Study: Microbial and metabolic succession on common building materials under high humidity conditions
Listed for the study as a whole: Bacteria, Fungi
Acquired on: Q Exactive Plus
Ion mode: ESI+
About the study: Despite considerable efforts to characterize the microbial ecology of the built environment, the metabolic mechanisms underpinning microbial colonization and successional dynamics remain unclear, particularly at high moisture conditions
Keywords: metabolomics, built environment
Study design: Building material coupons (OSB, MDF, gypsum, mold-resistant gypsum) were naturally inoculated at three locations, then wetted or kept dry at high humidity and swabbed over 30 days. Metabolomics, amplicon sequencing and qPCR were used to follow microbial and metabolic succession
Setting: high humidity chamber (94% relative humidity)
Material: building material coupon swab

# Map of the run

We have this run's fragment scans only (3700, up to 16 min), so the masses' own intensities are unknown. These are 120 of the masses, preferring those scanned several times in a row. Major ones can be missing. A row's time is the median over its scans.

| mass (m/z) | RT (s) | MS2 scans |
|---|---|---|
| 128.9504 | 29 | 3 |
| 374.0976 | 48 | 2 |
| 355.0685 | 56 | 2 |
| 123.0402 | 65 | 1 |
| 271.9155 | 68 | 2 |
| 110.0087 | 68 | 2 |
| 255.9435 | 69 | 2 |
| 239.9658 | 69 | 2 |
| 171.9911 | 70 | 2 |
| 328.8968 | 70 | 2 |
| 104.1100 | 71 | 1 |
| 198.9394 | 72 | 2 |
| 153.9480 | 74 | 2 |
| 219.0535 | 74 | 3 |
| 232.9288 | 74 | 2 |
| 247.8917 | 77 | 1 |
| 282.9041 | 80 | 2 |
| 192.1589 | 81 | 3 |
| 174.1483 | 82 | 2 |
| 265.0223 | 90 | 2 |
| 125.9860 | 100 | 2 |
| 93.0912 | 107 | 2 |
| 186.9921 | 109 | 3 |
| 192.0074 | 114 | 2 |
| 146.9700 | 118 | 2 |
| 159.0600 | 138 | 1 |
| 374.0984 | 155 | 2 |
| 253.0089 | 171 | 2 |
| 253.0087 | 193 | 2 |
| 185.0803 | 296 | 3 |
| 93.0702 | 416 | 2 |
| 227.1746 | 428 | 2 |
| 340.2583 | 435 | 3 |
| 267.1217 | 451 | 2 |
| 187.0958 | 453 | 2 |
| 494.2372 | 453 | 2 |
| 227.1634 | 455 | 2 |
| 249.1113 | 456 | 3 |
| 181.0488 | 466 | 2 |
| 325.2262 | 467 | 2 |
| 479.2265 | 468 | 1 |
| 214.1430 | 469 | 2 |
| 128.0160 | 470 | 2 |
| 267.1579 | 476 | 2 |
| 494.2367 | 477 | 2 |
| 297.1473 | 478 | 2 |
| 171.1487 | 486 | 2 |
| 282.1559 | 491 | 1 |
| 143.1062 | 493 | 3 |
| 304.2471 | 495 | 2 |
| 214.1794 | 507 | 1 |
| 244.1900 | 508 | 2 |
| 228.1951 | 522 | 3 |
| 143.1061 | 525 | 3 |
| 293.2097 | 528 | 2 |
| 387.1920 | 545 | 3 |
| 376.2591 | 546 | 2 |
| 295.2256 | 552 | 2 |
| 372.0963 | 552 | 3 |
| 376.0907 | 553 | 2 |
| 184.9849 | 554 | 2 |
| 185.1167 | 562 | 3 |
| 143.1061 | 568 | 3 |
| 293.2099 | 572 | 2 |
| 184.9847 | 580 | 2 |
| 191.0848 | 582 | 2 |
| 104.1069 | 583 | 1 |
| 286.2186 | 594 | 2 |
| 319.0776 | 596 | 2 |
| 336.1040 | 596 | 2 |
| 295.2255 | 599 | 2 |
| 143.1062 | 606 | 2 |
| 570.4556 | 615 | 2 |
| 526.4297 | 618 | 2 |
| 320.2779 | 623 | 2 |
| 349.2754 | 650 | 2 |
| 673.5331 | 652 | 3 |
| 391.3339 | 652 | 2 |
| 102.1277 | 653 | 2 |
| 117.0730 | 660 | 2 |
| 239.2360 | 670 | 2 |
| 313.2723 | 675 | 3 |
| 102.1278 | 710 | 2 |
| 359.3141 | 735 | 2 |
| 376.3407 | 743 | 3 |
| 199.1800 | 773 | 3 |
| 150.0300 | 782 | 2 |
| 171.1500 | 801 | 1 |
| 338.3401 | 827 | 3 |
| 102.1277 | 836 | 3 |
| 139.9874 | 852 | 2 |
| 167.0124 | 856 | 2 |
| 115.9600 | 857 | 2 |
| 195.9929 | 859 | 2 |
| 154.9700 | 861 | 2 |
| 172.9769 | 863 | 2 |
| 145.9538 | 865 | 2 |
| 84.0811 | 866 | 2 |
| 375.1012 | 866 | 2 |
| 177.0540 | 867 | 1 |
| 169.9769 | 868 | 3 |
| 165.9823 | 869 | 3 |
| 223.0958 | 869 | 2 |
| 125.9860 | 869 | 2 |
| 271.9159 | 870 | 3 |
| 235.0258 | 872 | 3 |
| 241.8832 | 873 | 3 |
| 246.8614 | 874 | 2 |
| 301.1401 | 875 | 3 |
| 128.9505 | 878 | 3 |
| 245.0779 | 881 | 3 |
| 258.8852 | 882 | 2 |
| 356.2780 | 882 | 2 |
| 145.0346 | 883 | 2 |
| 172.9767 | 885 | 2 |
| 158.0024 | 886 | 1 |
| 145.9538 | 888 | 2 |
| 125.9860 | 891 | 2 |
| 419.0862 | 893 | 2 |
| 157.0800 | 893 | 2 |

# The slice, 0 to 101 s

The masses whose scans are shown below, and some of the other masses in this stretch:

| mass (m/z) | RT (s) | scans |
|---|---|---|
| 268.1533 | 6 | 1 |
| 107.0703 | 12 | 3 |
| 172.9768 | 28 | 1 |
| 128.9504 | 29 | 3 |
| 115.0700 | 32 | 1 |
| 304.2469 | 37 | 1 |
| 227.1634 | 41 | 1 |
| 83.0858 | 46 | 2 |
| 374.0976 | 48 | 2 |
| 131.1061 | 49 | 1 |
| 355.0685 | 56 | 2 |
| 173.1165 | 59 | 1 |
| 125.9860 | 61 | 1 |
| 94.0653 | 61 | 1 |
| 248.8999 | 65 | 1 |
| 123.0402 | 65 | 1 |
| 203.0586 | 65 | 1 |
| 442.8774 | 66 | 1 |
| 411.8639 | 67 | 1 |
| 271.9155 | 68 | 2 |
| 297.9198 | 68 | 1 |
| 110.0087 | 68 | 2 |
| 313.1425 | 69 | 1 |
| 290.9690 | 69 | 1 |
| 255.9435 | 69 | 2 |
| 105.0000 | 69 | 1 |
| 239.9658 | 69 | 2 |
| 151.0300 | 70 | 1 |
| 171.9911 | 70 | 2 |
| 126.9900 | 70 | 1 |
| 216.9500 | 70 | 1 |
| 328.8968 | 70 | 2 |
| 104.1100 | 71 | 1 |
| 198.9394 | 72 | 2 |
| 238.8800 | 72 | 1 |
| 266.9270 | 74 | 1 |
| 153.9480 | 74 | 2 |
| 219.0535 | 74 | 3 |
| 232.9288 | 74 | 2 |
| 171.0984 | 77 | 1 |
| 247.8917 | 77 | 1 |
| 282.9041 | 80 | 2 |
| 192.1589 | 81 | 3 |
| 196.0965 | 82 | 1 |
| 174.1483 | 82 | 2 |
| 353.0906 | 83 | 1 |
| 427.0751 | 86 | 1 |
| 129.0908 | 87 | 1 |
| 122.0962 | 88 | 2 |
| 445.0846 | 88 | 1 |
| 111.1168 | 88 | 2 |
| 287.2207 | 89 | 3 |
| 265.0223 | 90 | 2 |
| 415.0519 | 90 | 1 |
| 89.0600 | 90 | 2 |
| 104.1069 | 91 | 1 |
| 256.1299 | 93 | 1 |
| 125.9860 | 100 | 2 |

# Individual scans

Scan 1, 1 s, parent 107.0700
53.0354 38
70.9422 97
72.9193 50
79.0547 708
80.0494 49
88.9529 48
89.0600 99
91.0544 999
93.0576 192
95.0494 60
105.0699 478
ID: Composition C4H11O3+; not identified further. A better scan would help confirm this. Some main peaks are unassigned, so the spectrum may be mixed.

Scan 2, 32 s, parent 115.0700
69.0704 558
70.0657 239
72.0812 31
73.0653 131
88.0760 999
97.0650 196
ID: No confident formula. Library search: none.

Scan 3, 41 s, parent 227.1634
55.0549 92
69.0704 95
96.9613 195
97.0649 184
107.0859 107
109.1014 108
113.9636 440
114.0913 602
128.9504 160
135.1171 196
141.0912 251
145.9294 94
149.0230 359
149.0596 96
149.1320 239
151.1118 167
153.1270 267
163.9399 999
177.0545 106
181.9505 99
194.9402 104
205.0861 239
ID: Tentative composition C13H23O3+. A better scan would help confirm this. Some main peaks are unassigned, so the spectrum may be mixed.

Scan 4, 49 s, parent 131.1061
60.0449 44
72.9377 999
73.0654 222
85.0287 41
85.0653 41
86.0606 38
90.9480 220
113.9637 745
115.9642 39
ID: C7H15O2+; most likely C7H14O2 as [M+H]+. No structure assigned. Some main peaks are unassigned, so the spectrum may be mixed.

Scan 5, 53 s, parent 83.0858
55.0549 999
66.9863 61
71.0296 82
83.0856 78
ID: Composition C6H11+; not identified further. A better scan would help confirm this. Confidence 0.98.
Possible structures for C6H12O [M+H-H2O]+ (probability): 3-Hexen-1-ol, CCC=CCCO (33%) | 1-hexen-3-ol, C=CC(O)CCC (7%) | Cyclohexanol, OC1CCCCC1 (6%) | not listed (54%)
Assigned peaks: 55.0549 C4H7+ loss of C2H4 | 83.0856 C6H11+ (precursor)

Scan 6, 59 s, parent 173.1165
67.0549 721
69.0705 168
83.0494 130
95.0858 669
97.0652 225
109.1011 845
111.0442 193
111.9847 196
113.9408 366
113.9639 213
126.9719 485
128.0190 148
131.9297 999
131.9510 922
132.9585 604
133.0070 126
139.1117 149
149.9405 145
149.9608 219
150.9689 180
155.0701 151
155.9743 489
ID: C9H17O3+; most likely C9H16O3 as [M+H]+. No structure assigned.

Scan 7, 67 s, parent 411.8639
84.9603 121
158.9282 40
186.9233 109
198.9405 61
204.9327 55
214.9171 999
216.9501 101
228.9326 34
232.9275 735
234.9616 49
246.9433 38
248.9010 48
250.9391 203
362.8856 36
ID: Reads as inorganic or metal-containing ion. Confidence 0.80.

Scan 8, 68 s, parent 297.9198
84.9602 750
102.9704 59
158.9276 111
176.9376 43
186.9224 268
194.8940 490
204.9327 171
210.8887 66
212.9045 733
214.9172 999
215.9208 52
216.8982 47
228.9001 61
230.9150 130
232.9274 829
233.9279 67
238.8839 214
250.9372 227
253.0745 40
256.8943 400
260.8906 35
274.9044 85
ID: Reads as inorganic or metal-containing ion. Confidence 0.80.

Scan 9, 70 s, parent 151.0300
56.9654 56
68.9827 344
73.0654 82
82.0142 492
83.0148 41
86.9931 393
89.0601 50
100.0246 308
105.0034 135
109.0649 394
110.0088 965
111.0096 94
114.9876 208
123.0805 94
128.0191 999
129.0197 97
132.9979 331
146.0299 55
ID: Small ions: 89.0601 C4H9O2+, 73.0654 C4H9O+. No confident formula. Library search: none.

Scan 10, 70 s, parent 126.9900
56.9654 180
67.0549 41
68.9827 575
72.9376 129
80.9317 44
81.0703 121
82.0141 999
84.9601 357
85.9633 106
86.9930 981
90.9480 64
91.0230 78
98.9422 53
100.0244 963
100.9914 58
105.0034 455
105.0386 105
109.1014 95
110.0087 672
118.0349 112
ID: No confident formula. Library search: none.

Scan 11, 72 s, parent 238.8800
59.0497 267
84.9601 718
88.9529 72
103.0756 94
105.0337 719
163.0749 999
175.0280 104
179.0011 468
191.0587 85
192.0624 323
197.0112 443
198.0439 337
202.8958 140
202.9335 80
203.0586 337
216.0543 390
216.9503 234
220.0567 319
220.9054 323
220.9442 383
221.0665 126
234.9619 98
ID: No confident formula. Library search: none.

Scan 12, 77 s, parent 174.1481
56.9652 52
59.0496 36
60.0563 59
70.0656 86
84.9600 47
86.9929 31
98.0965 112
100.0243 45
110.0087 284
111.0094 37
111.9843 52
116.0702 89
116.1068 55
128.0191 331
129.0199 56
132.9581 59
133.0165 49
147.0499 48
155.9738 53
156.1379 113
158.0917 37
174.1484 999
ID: Composition C9H20NO2+; not identified further.

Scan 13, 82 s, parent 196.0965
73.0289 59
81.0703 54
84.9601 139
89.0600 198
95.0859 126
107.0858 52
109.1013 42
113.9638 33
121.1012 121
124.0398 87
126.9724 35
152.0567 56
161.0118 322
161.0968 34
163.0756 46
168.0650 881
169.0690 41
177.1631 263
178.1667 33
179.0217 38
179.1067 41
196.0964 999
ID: C10H14NO3+; most likely C10H14NO3 as [M]+. No structure assigned. Confidence 0.86.
Possible structures for C10H14NO3 [M]+ (probability): CCOC(=O)c1ccc[n+](CCO)c1 (in silico) (13%) | CCOC(=O)c1cc[n+](CCO)cc1 (in silico) (7%) | not listed (80%)
Assigned peaks: 73.0289 C3H5O2+ | 81.0703 C6H9+ | 89.0600 C4H9O2+ | 95.0859 C7H11+ | 107.0858 C8H11+ loss of C2H3NO3 | 109.1013 C8H13+ loss of C2HNO3 | 121.1012 C9H13+ loss of CHNO3 | 124.0398 C6H6NO2+ loss of C4H8O | 168.0650 C8H10NO3+ loss of C2H4 | 196.0964 C10H14NO3+ (precursor)

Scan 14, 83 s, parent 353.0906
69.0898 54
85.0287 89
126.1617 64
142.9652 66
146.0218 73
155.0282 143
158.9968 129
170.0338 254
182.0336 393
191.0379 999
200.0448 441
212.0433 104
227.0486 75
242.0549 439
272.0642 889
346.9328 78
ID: Mass differences fit C6H10O5 to 191.0379. Small ions: 85.0287 C4H5O2+. No confident formula. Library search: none.

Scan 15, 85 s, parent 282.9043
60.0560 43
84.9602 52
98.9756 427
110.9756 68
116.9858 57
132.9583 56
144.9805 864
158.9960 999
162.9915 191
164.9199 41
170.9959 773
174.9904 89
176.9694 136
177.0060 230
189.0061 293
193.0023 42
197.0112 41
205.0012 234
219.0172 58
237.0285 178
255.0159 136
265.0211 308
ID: Reads as inorganic or metal-containing ion. A better scan would help confirm this. Confidence 0.72.

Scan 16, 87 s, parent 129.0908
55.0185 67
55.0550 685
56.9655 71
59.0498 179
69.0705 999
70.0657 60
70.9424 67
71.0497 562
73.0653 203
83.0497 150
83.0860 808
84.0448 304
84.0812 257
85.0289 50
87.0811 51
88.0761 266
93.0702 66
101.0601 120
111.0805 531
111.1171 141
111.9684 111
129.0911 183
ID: Mass differences fit H2O to 111.0805, CH2O2 to 83.0860, C2H6O to 83.0497, C2H4O2 to 69.0705. Small ions: 111.0805 C7H11O+, 101.0601 C5H9O2+, 88.0761 C4H10NO+, 87.0811 C5H11O+, 85.0289 C4H5O2+, 84.0812 C5H10N+, 84.0448 C4H6NO+, 83.0860 C6H11+, 83.0497 C5H7O+, 73.0653 C4H9O+, 71.0497 C4H7O+, 70.0657 C4H8N+, 69.0705 C5H9+, 59.0498 C3H7O+, 55.0550 C4H7+, 55.0185 C3H3O+. Possible markers: 84.0812 (lysine or pipecolate immonium), 84.0448 (glutamate or glutamine fragment). No confident formula. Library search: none.

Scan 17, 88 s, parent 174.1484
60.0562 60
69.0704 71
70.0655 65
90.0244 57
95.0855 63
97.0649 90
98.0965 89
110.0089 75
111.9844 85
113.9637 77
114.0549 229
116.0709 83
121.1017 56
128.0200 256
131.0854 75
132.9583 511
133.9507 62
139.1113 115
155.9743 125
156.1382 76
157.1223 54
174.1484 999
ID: Composition C9H20NO2+; not identified further.

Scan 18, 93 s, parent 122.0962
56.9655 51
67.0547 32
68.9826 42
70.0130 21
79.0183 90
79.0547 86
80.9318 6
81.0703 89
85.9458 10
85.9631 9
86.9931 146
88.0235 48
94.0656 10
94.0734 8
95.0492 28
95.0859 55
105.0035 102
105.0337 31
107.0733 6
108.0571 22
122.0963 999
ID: Composition C8H12N+; not identified further. A better scan would help confirm this.

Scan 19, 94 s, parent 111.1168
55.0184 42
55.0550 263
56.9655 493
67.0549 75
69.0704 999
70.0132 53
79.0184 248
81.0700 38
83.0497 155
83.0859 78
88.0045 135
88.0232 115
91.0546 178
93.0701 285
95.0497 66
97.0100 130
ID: Composition C8H15+; not identified further.

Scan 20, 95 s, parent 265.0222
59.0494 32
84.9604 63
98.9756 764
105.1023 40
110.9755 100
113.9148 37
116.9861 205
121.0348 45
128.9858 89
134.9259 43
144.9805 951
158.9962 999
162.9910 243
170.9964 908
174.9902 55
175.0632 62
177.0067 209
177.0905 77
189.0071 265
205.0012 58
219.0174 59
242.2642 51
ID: Probably not a sample metabolite as such: calcium adduct ion, CaC7H13O8+. Confidence 0.97.

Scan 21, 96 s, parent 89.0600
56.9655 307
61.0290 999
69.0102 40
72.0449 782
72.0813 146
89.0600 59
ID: Composition C4H9O2+; not identified further. A better scan would help confirm this. Some main peaks are unassigned, so the spectrum may be mixed.

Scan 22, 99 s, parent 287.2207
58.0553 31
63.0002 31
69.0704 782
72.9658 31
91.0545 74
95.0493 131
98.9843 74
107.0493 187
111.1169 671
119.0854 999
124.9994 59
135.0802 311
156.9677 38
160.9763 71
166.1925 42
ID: [M+H]+ of C16H30O4, probably 2,2,4-Trimethyl-1,3-pentadienol diisobutyrate, CC(C)C(=O)OCC(C)(C)C(OC(=O)C(C)C)C(C)C. Confidence 0.81.
Possible structures for C16H30O4 [M+H]+ (probability): 2,2,4-Trimethyl-1,3-pentadienol diisobutyrate, CC(C)C(=O)OCC(C)(C)C(OC(=O)C(C)C)C(C)C (81%) | not listed (19%)
Assigned peaks: 69.0704 C5H9+ | 91.0545 C7H7+ | 95.0493 C6H7O+ | 107.0493 C7H7O+ | 111.1169 C8H15+ | 119.0854 C9H11+ | 135.0802 C9H11O+

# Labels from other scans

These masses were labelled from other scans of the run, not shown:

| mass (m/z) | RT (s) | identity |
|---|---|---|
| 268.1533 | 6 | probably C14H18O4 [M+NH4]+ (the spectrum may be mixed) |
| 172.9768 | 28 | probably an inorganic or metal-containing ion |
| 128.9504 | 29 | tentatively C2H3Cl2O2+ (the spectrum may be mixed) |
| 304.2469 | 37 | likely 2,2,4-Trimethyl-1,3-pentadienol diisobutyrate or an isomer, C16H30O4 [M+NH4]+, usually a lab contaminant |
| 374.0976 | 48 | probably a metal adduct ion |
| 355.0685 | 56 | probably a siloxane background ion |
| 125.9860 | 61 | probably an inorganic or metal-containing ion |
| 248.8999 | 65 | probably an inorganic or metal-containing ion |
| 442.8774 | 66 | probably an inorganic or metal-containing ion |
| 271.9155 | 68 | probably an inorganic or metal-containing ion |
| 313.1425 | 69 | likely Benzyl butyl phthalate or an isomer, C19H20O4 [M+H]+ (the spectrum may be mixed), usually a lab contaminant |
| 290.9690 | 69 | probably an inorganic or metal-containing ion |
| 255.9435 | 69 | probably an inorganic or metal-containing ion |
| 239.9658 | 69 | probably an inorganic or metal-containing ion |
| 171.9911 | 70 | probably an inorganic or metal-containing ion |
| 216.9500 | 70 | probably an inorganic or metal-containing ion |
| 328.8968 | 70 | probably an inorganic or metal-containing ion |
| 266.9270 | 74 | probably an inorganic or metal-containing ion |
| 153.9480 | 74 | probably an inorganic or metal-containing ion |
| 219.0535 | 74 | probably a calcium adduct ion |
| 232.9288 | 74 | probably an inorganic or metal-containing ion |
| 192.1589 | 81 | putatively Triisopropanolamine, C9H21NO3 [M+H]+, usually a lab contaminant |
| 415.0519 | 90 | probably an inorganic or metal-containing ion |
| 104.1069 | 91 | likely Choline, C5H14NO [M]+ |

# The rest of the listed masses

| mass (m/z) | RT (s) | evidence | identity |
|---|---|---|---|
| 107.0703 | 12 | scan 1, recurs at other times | probably C4H11O3+ (the spectrum may be mixed) (perhaps background, or a peak's tail) |
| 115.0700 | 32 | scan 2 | unlabelled |
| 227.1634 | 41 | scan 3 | tentatively C13H23O3+ (the spectrum may be mixed) |
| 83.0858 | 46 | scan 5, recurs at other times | probably C6H11+ (perhaps background, or a peak's tail) |
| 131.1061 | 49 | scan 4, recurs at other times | probably C7H14O2 [M+H]+ (the spectrum may be mixed) (perhaps background, or a peak's tail) |
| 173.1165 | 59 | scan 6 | probably C9H16O3 [M+H]+ |
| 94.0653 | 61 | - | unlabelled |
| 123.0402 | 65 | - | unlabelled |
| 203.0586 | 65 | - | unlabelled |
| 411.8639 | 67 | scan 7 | probably an inorganic or metal-containing ion |
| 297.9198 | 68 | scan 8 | probably an inorganic or metal-containing ion |
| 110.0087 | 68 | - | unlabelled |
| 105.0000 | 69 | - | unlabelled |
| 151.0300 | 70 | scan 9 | unlabelled |
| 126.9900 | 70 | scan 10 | unlabelled |
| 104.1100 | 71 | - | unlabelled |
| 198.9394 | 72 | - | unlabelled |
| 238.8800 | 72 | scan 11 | unlabelled |
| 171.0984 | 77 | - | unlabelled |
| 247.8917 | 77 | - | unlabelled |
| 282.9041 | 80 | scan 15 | probably an inorganic or metal-containing ion |
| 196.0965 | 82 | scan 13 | probably C10H14NO3 [M]+ |
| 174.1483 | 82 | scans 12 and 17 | probably C9H20NO2+ |
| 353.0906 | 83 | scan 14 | unlabelled |
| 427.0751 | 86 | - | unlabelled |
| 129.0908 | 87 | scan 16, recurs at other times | unlabelled (perhaps background, or a peak's tail) |
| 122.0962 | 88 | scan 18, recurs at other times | probably C8H12N+ (perhaps background, or a peak's tail) |
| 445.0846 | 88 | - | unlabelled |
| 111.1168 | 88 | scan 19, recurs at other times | probably C8H15+ (perhaps background, or a peak's tail) |
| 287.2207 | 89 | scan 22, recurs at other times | likely 2,2,4-Trimethyl-1,3-pentadienol diisobutyrate, C16H30O4 [M+H]+, usually a lab contaminant (perhaps background, or a peak's tail) |
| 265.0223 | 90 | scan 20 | probably a calcium adduct ion |
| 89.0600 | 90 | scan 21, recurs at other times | probably C4H9O2+ (the spectrum may be mixed) (perhaps background, or a peak's tail) |
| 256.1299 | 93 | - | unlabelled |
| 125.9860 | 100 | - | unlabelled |